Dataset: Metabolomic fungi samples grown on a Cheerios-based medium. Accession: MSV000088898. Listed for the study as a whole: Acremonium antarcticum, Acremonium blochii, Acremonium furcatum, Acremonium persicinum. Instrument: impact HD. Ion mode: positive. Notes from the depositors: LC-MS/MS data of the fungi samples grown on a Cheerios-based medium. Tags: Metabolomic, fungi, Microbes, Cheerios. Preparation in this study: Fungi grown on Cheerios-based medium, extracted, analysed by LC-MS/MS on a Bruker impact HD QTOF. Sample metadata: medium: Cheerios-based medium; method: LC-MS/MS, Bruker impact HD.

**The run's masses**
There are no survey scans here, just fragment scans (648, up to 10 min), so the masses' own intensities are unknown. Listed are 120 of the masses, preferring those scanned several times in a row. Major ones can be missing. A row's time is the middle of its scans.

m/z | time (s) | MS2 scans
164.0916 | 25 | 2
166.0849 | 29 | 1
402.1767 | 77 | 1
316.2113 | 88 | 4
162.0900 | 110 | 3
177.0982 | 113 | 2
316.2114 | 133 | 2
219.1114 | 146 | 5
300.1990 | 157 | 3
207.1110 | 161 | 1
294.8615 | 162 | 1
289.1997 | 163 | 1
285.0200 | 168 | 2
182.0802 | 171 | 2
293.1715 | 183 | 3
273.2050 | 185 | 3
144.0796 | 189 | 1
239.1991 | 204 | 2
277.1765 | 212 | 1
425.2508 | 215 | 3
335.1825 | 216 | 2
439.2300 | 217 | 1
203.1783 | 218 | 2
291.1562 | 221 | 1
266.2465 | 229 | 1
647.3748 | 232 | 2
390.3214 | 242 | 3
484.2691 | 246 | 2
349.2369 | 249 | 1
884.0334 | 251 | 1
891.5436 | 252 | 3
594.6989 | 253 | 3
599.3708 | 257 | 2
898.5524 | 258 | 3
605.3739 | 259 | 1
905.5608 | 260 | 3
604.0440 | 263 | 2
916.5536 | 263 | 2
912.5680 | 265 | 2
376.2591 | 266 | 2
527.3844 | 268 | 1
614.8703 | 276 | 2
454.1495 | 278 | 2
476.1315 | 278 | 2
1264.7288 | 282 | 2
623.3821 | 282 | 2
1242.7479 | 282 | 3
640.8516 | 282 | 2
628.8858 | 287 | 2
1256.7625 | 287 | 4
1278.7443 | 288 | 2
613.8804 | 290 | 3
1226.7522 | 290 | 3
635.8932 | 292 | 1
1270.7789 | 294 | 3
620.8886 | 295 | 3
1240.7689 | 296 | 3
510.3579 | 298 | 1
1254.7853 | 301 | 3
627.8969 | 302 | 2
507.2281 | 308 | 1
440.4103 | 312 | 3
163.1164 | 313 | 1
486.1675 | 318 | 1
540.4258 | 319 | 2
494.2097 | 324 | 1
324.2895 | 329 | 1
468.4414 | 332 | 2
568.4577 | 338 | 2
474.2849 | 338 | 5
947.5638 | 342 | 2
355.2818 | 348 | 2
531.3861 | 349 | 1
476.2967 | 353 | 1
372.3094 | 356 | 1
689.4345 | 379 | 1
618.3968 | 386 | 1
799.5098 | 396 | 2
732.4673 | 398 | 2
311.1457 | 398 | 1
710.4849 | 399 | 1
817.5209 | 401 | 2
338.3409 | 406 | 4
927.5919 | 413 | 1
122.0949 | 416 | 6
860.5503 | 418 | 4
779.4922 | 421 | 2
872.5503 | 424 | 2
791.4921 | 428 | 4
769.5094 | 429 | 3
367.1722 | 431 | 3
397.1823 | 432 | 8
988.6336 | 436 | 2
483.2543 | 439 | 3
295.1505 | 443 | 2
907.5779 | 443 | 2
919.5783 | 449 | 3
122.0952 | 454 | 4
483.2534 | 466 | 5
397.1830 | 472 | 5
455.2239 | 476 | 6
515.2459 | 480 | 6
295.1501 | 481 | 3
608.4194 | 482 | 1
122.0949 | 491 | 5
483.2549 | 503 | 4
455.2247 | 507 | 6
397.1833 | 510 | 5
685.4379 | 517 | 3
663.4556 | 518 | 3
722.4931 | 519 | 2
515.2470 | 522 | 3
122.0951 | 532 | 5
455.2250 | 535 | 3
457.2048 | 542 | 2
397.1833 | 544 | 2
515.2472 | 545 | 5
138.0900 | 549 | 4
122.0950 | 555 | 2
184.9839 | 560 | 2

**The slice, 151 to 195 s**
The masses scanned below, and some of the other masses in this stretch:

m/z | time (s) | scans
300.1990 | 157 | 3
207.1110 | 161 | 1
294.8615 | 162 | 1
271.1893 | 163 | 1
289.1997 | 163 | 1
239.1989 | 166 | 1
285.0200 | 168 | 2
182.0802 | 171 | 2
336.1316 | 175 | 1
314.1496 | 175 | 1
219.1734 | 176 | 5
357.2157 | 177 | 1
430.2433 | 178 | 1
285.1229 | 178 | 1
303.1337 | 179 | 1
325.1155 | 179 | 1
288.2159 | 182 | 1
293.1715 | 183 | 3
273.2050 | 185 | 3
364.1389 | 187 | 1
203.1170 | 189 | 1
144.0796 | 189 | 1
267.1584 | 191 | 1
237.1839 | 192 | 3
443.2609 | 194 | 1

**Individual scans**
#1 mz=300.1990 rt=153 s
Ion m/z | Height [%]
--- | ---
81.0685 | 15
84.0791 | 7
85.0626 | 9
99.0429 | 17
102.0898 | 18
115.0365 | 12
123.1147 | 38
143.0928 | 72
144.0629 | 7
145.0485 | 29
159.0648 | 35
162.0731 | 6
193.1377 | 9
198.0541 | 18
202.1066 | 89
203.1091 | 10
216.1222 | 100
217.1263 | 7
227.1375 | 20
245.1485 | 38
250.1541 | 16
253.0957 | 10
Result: Tentative composition C12H30NO7+. The call may need more than this one scan. (p = 0.59).
Peaks: m/z 216.1222 C10H18NO4+ | m/z 202.1066 C9H16NO4+ | m/z 162.0731 C6H12NO4+ | m/z 159.0648 C7H11O4+ | m/z 145.0485 C6H9O4+ | m/z 123.1147 C9H15+ | m/z 115.0365 C5H7O3+ | m/z 99.0429 C5H7O2+ | m/z 85.0626 C5H9O+ | m/z 81.0685 C6H9+

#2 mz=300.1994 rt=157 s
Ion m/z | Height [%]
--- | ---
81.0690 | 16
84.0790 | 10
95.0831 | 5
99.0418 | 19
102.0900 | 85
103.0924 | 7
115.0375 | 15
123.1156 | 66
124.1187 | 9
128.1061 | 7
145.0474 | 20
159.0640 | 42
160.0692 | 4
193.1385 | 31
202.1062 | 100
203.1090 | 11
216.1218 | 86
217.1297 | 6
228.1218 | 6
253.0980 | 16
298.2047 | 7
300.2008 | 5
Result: Likely magnesium adduct ion: MgC12H31NO4Na+. (p = 0.56)

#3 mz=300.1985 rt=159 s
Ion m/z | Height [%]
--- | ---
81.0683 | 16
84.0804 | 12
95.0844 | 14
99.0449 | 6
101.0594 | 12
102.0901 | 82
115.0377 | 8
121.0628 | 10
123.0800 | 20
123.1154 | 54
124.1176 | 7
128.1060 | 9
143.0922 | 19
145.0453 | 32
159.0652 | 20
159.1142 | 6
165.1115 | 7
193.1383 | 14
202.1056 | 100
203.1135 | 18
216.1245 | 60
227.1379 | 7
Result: Likely magnesium adduct ion: MgC12H31NO4Na+. (p = 0.56)

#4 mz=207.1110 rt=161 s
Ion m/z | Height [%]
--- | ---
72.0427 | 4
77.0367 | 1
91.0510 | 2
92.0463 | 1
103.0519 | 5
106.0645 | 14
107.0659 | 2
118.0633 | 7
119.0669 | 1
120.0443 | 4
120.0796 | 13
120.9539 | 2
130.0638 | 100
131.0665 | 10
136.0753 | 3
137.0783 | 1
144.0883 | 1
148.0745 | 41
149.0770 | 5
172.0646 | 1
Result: Ion C11H15N2O2+, likely [M+H]+ of C11H14N2O2; structure open. (p = 0.87).
Structure candidates for C11H14N2O2 [M+H]+, most likely first: N-Acetylkynuramine, CC(=O)NCCC(=O)c1ccccc1N: 0.45 | other: 0.55
Peaks: m/z 148.0745 C9H10NO+ (C2H5NO lost) | m/z 130.0638 C9H8N+ (C2H7NO2 lost) | m/z 120.0796 C8H10N+ (C3H5NO2 lost) | m/z 120.0443 C7H6NO+ (C4H9NO lost) | m/z 118.0633 C8H8N+ (C3H7NO2 lost) | m/z 106.0645 C7H8N+ (C4H7NO2 lost) | m/z 103.0519 C8H7+ (C3H8N2O2 lost) | m/z 72.0427 C3H6NO+ (C8H9NO lost)

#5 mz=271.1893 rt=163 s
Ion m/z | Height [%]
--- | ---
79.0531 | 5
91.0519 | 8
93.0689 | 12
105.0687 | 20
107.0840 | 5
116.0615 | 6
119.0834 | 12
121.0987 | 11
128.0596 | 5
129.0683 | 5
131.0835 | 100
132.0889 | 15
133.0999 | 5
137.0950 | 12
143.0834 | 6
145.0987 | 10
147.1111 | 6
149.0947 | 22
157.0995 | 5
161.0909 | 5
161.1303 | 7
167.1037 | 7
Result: Ion C15H27O4+, likely [M+H]+ of C15H26O4; structure open. (p = 0.81).
Peaks: m/z 167.1037 C10H15O2+ (C5H12O2 lost) | m/z 161.1303 C12H17+ | m/z 157.0995 C12H13+ | m/z 149.0947 C10H13O+ | m/z 145.0987 C11H13+ | m/z 143.0834 C11H11+ | m/z 137.0950 C9H13O+ (C6H14O3 lost) | m/z 133.0999 C10H13+ | m/z 131.0835 C10H11+ | m/z 129.0683 C10H9+ | m/z 121.0987 C9H13+ (C6H14O4 lost) | m/z 119.0834 C9H11+ | m/z 107.0840 C8H11+ (C7H16O4 lost) | m/z 105.0687 C8H9+ | m/z 93.0689 C7H9+ (C8H18O4 lost) | m/z 91.0519 C7H7+ | m/z 79.0531 C6H7+ (C9H20O4 lost)

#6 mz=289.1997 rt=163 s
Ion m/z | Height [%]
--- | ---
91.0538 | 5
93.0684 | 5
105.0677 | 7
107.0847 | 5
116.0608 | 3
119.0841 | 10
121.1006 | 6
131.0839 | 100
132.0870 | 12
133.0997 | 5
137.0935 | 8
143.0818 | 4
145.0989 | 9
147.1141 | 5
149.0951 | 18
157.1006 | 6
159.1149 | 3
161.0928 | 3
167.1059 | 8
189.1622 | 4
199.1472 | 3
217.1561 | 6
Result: Tentative composition C15H29O5+. This ion alone may not settle the call. (p = 0.82).
Peaks: m/z 217.1561 C15H21O+ | m/z 157.1006 C12H13+ | m/z 149.0951 C10H13O+ | m/z 147.1141 C11H15+ | m/z 145.0989 C11H13+ | m/z 137.0935 C9H13O+ | m/z 133.0997 C10H13+ | m/z 131.0839 C10H11+ | m/z 121.1006 C9H13+ | m/z 119.0841 C9H11+ | m/z 107.0847 C8H11+ | m/z 105.0677 C8H9+ | m/z 93.0684 C7H9+ | m/z 91.0538 C7H7+

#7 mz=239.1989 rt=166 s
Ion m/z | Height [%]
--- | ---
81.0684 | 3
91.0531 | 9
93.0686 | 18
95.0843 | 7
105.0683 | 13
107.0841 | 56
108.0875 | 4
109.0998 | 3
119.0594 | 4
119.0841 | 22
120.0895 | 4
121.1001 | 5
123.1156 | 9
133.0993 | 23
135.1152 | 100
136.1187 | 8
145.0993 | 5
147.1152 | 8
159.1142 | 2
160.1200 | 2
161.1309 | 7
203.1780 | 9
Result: Composition C15H27O2+; not identified further. (p = 1.00).
Peaks: m/z 203.1780 C15H23+ (2 H2O lost) | m/z 161.1309 C12H17+ | m/z 135.1152 C10H15+ (C5H12O2 lost) | m/z 123.1156 C9H15+ (C6H12O2 lost) | m/z 121.1001 C9H13+ (C6H14O2 lost) | m/z 119.0841 C9H11+ | m/z 107.0841 C8H11+ (C7H16O2 lost) | m/z 105.0683 C8H9+ | m/z 95.0843 C7H11+ (C8H16O2 lost) | m/z 93.0686 C7H9+ (C8H18O2 lost) | m/z 91.0531 C7H7+

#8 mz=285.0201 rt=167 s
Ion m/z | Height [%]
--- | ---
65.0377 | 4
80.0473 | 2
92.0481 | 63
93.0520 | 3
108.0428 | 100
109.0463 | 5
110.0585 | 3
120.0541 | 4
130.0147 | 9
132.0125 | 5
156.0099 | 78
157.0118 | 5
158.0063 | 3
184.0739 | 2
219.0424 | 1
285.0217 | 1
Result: [M+H]+, C10H9ClN4O2S, Nc1ccc(S(=O)(=O)Nc2ccc(Cl)nn2)cc1, Sulfachloropyridazine [level 2]. (Benzene and substituted derivatives).
Peaks: m/z 156.0099 C6H6NO2S+ (*S(=O)(=O)c1ccc(N)cc1) | m/z 130.0147 C4H5ClN3+ (*Nc1ccc(Cl)nn1) | m/z 120.0541 C6H6N3+ (C4H4ClNO2S lost) | m/z 110.0585 C6H8NO+ (C4H2ClN3OS lost) | m/z 108.0428 C6H6NO+ (C4H4ClN3OS lost) | m/z 92.0481 C6H6N+ (*c1ccc(N)cc1) | m/z 80.0473 C5H6N+ | m/z 65.0377 C5H5+

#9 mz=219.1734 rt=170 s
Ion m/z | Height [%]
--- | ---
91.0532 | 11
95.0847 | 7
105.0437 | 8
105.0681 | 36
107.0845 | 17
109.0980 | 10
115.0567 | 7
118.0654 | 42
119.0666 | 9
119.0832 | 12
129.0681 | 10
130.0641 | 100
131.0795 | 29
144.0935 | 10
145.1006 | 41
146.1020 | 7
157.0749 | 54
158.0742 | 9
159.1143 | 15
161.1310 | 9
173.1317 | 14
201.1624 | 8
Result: Composition C15H23O+; not identified further. Much of the strong signal is not assigned to this ion.

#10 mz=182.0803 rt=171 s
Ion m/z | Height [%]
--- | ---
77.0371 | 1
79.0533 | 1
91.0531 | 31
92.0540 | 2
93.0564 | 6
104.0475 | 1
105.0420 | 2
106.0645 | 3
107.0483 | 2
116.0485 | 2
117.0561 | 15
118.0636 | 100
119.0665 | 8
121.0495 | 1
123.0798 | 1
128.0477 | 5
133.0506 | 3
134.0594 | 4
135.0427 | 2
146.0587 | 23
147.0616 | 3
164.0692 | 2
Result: Ion C9H12NO3+, likely [M+H]+ of C9H11NO3; structure open. (p = 0.99).
Structure candidates for C9H11NO3 [M+H]+, most likely first: O=C(O)c1ccccc1NCCO: 0.23 | other: 0.77
Peaks: m/z 146.0587 C9H8NO+ (2 H2O lost) | m/z 128.0477 C9H6N+ (3 H2O lost) | m/z 118.0636 C8H8N+ (CH2O2 + H2O lost) | m/z 91.0531 C7H7+ (C2H5NO3 lost)

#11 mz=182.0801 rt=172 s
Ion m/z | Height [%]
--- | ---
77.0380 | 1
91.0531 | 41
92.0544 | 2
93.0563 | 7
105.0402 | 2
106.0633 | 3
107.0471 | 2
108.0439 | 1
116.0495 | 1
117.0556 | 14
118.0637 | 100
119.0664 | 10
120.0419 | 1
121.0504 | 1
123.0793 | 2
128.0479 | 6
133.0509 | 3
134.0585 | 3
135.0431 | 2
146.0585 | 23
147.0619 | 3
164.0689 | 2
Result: Ion C9H12NO3+, likely [M+H]+ of C9H11NO3; structure open. (p = 0.99).
Structure candidates for C9H11NO3 [M+H]+, most likely first: O=C(O)c1ccccc1NCCO: 0.23 | other: 0.77
Peaks: m/z 146.0585 C9H8NO+ (2 H2O lost) | m/z 128.0479 C9H6N+ (3 H2O lost) | m/z 118.0637 C8H8N+ (CH2O2 + H2O lost) | m/z 91.0531 C7H7+ (C2H5NO3 lost)

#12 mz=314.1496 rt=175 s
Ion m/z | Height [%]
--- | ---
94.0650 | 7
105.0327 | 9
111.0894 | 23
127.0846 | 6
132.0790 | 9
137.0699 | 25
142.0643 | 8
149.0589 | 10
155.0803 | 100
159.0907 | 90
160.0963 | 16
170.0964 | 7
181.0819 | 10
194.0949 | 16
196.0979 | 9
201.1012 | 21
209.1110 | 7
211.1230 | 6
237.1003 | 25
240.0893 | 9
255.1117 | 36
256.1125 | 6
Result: Candidate ion formulas, none certain: C17H20N3O3+ 0.54. Top candidate: [M+H]+ of C17H19N3O3. Under C17H20N3O3+: fragment formulas: 255.1117 C15H15N2O2+, 237.1003 C15H13N2O+, 211.1230 C14H15N2+, 201.1012 C12H13N2O+, 194.0949 C14H12N+, 170.0964 C12H12N+, 159.0907 C10H11N2+, 155.0803 C7H11N2O2+, 149.0589 C9H9O2+, 142.0643 C10H8N+, 137.0699 C7H9N2O+, 132.0790 C9H10N+, 127.0846 C6H11N2O+, 111.0894 C6H11N2+, 105.0327 C7H5O+, 94.0650 C6H8N+. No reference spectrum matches.

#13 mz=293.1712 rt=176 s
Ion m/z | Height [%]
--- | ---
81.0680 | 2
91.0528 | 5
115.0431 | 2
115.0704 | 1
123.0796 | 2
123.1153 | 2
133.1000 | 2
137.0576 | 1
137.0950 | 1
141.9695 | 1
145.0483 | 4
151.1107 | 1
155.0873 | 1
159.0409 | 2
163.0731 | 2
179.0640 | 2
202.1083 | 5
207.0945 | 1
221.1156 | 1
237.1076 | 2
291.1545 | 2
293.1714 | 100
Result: Precursor loses C4H8 to 237.1076, C3H9NO2 to 202.1083. Formula: undetermined. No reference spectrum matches.

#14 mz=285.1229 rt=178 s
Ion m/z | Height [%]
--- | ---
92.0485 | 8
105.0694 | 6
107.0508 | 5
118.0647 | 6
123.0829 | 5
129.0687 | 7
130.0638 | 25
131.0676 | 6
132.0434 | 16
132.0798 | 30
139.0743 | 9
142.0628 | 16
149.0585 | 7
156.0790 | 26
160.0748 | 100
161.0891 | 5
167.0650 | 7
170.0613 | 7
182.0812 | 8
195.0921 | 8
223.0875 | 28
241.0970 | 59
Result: Precursor loses C5H7NO3 to 156.0790. By mass alone: 161.0891 C6H13N2O3+, 132.0798 C9H10N+, 105.0694 C8H9+. Formula: undetermined. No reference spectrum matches.

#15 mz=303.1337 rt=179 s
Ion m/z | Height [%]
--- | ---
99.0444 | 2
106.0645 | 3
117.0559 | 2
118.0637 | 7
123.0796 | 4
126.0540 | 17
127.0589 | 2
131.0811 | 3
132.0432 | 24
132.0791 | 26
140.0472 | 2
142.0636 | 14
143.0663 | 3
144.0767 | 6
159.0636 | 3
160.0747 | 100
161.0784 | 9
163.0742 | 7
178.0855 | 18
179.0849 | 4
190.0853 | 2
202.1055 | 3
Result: Candidate ion formulas, none certain: C16H19N2O4+ 0.26. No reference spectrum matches.

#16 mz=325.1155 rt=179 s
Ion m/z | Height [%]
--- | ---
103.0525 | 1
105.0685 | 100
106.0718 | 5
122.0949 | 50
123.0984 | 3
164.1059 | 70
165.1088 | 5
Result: Candidate ion formulas, none certain: C18H17N2O4+ 0.38. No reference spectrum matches.

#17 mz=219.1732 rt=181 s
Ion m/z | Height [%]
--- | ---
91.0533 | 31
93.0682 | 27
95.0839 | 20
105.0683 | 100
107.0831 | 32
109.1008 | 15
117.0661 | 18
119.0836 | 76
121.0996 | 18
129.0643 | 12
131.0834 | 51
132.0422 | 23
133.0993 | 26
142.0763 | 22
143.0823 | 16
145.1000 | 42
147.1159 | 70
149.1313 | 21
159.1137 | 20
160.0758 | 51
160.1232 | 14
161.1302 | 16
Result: Composition C15H23O+; not identified further. (p = 1.00).
Peaks: m/z 161.1302 C12H17+ (C3H6O lost) | m/z 159.1137 C12H15+ (C3H8O lost) | m/z 149.1313 C11H17+ (C4H6O lost) | m/z 147.1159 C11H15+ (C4H8O lost) | m/z 145.1000 C11H13+ (C4H10O lost) | m/z 133.0993 C10H13+ (C5H10O lost) | m/z 131.0834 C10H11+ (C5H12O lost) | m/z 121.0996 C9H13+ (C6H10O lost) | m/z 119.0836 C9H11+ (C6H12O lost) | m/z 109.1008 C8H13+ (C7H10O lost) | m/z 107.0831 C8H11+ (C7H12O lost) | m/z 105.0683 C8H9+ (C7H14O lost) | m/z 95.0839 C7H11+ (C8H12O lost) | m/z 93.0682 C7H9+ (C8H14O lost) | m/z 91.0533 C7H7+ (C8H16O lost)

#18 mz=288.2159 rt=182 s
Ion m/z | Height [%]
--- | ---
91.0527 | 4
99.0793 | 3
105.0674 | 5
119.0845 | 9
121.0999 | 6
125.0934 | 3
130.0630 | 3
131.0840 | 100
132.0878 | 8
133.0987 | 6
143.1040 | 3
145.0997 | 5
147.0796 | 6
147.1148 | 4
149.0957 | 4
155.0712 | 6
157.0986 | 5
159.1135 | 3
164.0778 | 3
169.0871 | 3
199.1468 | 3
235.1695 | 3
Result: Ion C15H30NO4+, likely [M+NH4]+ of C15H26O4; structure open. (p = 0.94).
Peaks: m/z 157.0986 C12H13+ | m/z 147.1148 C11H15+ | m/z 147.0796 C10H11O+ | m/z 145.0997 C11H13+ | m/z 133.0987 C10H13+ | m/z 131.0840 C10H11+ | m/z 121.0999 C9H13+ | m/z 119.0845 C9H11+ | m/z 105.0674 C8H9+

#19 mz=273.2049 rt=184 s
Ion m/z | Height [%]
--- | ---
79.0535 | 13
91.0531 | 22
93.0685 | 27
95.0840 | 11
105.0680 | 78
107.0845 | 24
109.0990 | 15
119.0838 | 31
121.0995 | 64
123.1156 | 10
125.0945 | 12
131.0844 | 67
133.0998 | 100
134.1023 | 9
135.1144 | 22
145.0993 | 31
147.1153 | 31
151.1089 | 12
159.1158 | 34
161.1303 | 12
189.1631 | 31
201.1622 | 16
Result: Ion C15H29O4+, likely [M+H]+ of C15H28O4; structure open. (p = 0.92).
Peaks: m/z 201.1622 C15H21+ | m/z 189.1631 C14H21+ | m/z 161.1303 C12H17+ | m/z 159.1158 C12H15+ | m/z 147.1153 C11H15+ | m/z 145.0993 C11H13+ | m/z 135.1144 C10H15+ | m/z 133.0998 C10H13+ | m/z 131.0844 C10H11+ | m/z 125.0945 C8H13O+ (C7H16O3 lost) | m/z 123.1156 C9H15+ (C6H14O4 lost) | m/z 121.0995 C9H13+ | m/z 119.0838 C9H11+ | m/z 109.0990 C8H13+ (C7H16O4 lost) | m/z 107.0845 C8H11+ | m/z 105.0680 C8H9+ | m/z 95.0840 C7H11+ (C8H18O4 lost) | m/z 93.0685 C7H9+ | m/z 91.0531 C7H7+ | m/z 79.0535 C6H7+

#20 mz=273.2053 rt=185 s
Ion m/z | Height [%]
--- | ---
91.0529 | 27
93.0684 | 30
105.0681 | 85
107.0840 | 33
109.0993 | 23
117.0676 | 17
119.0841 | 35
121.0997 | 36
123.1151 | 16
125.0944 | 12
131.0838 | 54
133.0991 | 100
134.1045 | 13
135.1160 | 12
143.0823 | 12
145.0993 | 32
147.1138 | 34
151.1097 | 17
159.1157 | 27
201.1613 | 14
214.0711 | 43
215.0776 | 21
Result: Ion C15H29O4+, likely [M+H]+ of C15H28O4; structure open. (p = 0.90).
Peaks: m/z 201.1613 C15H21+ | m/z 159.1157 C12H15+ | m/z 147.1138 C11H15+ | m/z 145.0993 C11H13+ | m/z 135.1160 C10H15+ | m/z 133.0991 C10H13+ | m/z 131.0838 C10H11+ | m/z 125.0944 C8H13O+ (C7H16O3 lost) | m/z 123.1151 C9H15+ (C6H14O4 lost) | m/z 121.0997 C9H13+ | m/z 119.0841 C9H11+ | m/z 117.0676 C9H9+ | m/z 109.0993 C8H13+ (C7H16O4 lost) | m/z 107.0840 C8H11+ | m/z 105.0681 C8H9+ | m/z 93.0684 C7H9+ | m/z 91.0529 C7H7+

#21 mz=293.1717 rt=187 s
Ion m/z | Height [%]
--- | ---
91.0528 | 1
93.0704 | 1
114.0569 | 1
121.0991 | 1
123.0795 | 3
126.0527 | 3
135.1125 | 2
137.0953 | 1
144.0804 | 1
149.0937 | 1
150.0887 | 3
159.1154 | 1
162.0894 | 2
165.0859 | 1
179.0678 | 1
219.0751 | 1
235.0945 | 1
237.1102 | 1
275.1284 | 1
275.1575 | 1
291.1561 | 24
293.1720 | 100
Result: Elutes with scan 18, and together they fit one molecule, C15H26O4, as [M+NH4]+ there and [M+Na]+ here. Without that clue: Formula: undetermined. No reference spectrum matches.

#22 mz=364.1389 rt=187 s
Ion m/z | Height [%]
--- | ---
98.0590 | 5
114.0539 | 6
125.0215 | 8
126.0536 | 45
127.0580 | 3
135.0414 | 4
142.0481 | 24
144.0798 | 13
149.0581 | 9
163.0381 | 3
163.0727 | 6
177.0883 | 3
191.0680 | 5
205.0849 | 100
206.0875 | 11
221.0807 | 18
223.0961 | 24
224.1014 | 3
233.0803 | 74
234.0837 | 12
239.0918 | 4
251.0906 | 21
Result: Ion C18H22NO7+, likely [M+H]+ of C18H21NO7; structure open. (p = 0.78).
Structure candidates for C18H21NO7 [M+H]+, most likely first: Cc1cc(=O)c(O)c(C2(CC(=O)NCC3C=CC(=O)O3)CCOCC2)o1 (in silico): 0.17 | O=C(CCCCCCC1=C(O)C(=O)C=C(O)C1=O)NC1=C(O)CCC1=O (in silico): 0.03 | other: 0.80
Peaks: m/z 251.0906 C13H15O5+ (C5H7NO2 lost) | m/z 233.0803 C13H13O4+ (C5H9NO3 lost) | m/z 223.0961 C12H15O4+ (C6H7NO3 lost) | m/z 205.0849 C12H13O3+ (C6H9NO4 lost) | m/z 191.0680 C11H11O3+ (C7H11NO4 lost) | m/z 163.0727 C10H11O2+ | m/z 149.0581 C9H9O2+ | m/z 144.0798 C10H10N+ | m/z 142.0481 C6H8NO3+ | m/z 135.0414 C8H7O2+ | m/z 126.0536 C6H8NO2+ | m/z 125.0215 C6H5O3+ | m/z 114.0539 C5H8NO2+ | m/z 98.0590 C5H8NO+

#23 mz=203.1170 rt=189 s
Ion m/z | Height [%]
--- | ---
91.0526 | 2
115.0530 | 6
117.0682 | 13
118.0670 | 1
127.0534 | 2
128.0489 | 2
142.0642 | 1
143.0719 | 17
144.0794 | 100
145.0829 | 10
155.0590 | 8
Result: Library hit: N-Acetyltryptamine; C12H14N2O; [M+H]+; CC(=O)NCCc1c[nH]c2ccccc12. Belongs to Indoles and derivatives.
Peaks: m/z 155.0590 C10H7N2+ | m/z 144.0794 C10H10N+ (*CCc1c[nH]c2ccccc12) | m/z 142.0642 C10H8N+ (C2H7NO lost) | m/z 128.0489 C9H6N+ (C3H9NO lost) | m/z 127.0534 C10H7+ (C2H8N2O lost) | m/z 117.0682 C9H9+ (C3H6N2O lost) | m/z 115.0530 C9H7+ (C3H8N2O lost) | m/z 91.0526 C7H7+ (C5H8N2O lost)

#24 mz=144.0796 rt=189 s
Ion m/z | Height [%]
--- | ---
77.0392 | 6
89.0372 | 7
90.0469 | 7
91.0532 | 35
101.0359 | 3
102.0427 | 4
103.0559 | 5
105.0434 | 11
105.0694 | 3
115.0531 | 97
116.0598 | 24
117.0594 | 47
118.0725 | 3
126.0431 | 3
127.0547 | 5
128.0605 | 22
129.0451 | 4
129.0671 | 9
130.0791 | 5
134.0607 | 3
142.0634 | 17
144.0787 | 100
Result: Composition C10H10N+; not identified further. (p = 1.00). Likely class: Indoles and derivatives. Possibly formed in the source.
Peaks: m/z 144.0787 C10H10N+ precursor | m/z 127.0547 C10H7+ (NH3 lost) | m/z 115.0531 C9H7+ (CH3N lost) | m/z 91.0532 C7H7+ (C3H3N lost) | m/z 89.0372 C7H5+ (C3H5N lost) | m/z 77.0392 C6H5+ (C4H5N lost)

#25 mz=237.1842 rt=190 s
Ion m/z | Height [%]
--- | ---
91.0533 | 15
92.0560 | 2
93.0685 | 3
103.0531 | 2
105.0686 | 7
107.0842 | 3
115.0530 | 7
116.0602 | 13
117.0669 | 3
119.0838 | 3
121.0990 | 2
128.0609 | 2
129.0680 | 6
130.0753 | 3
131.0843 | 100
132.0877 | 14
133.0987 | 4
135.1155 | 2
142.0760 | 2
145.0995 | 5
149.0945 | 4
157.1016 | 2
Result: Ion C15H25O2+, likely [M+H]+ of C15H24O2; structure open. Much of the strong signal is not assigned to this ion.

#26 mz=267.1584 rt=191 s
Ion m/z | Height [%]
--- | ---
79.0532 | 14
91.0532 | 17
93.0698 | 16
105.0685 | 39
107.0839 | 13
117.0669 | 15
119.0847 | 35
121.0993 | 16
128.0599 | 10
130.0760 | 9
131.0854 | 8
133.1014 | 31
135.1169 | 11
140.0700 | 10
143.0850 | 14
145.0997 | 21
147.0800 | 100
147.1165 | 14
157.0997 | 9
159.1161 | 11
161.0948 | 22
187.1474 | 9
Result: Ion C15H23O4+, likely [M+H]+ of C15H22O4; structure open. (p = 0.72). Likely class: Prenol lipids.
Peaks: m/z 187.1474 C14H19+ (CH4O4 lost) | m/z 161.0948 C11H13O+ (C4H10O3 lost) | m/z 159.1161 C12H15+ (C3H8O4 lost) | m/z 157.0997 C12H13+ | m/z 147.1165 C11H15+ (C4H8O4 lost) | m/z 147.0800 C10H11O+ (C5H12O3 lost) | m/z 145.0997 C11H13+ (C4H10O4 lost) | m/z 143.0850 C11H11+ | m/z 135.1169 C10H15+ (C5H8O4 lost) | m/z 133.1014 C10H13+ (C5H10O4 lost) | m/z 131.0854 C10H11+ (C5H12O4 lost) | m/z 121.0993 C9H13+ (C6H10O4 lost) | m/z 119.0847 C9H11+ (C6H12O4 lost) | m/z 117.0669 C9H9+ (C6H14O4 lost) | m/z 107.0839 C8H11+ (C7H12O4 lost) | m/z 105.0685 C8H9+ (C7H14O4 lost) | m/z 93.0698 C7H9+ (C8H14O4 lost) | m/z 91.0532 C7H7+ (C8H16O4 lost) | m/z 79.0532 C6H7+ (C9H16O4 lost)

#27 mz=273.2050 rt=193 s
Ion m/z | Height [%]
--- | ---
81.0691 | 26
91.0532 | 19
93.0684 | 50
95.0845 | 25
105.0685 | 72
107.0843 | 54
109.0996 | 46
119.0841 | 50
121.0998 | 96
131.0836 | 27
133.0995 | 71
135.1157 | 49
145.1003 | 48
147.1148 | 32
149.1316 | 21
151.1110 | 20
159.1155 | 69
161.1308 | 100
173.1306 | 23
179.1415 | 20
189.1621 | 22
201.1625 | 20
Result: Ion C15H29O4+, likely [M+H]+ of C15H28O4; structure open. (p = 0.92).
Peaks: m/z 201.1625 C15H21+ | m/z 189.1621 C14H21+ | m/z 179.1415 C12H19O+ | m/z 173.1306 C13H17+ | m/z 161.1308 C12H17+ | m/z 159.1155 C12H15+ | m/z 149.1316 C11H17+ | m/z 147.1148 C11H15+ | m/z 145.1003 C11H13+ | m/z 135.1157 C10H15+ | m/z 133.0995 C10H13+ | m/z 131.0836 C10H11+ | m/z 121.0998 C9H13+ | m/z 119.0841 C9H11+ | m/z 109.0996 C8H13+ (C7H16O4 lost) | m/z 107.0843 C8H11+ | m/z 105.0685 C8H9+ | m/z 95.0845 C7H11+ (C8H18O4 lost) | m/z 93.0684 C7H9+ | m/z 91.0532 C7H7+ | m/z 81.0691 C6H9+ (C9H20O4 lost)

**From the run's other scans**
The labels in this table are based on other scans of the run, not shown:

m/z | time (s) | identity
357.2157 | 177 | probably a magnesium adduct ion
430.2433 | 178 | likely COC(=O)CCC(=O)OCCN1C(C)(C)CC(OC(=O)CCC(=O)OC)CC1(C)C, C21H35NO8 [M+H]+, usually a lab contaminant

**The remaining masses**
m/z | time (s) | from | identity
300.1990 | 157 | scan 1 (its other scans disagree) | tentatively C12H30NO7+
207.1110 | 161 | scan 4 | probably C11H14N2O2 [M+H]+
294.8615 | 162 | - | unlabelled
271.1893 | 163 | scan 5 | probably C15H26O4 [M+H]+
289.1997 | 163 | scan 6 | tentatively C15H29O5+
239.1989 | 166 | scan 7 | C15H27O2+
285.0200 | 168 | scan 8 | putatively Sulfachloropyridazine, C10H9ClN4O2S [M+H]+, often an added standard
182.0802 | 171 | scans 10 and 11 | probably C9H11NO3 [M+H]+
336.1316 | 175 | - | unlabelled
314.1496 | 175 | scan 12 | unlabelled
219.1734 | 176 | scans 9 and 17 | probably C15H23O+ (the spectrum may be mixed)
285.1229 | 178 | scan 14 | unlabelled
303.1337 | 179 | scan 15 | unlabelled
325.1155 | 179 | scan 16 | unlabelled
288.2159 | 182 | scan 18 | probably C15H26O4 [M+NH4]+
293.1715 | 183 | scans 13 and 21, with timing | probably [M+Na]+ of the molecule that gives 288.2159 (C15H26O4)
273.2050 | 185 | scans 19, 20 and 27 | probably C15H28O4 [M+H]+
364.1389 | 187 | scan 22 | probably C18H21NO7 [M+H]+
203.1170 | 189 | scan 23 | putatively N-Acetyltryptamine, C12H14N2O [M+H]+
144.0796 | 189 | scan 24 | C10H10N+
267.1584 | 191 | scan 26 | probably C15H22O4 [M+H]+
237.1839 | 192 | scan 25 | probably C15H24O2 [M+H]+ (the spectrum may be mixed)
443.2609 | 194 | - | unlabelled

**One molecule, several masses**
- At 182 s, 2 masses probably come from one molecule, C15H26O4: 288.2159 [M+NH4]+ and 293.1715 [M+Na]+.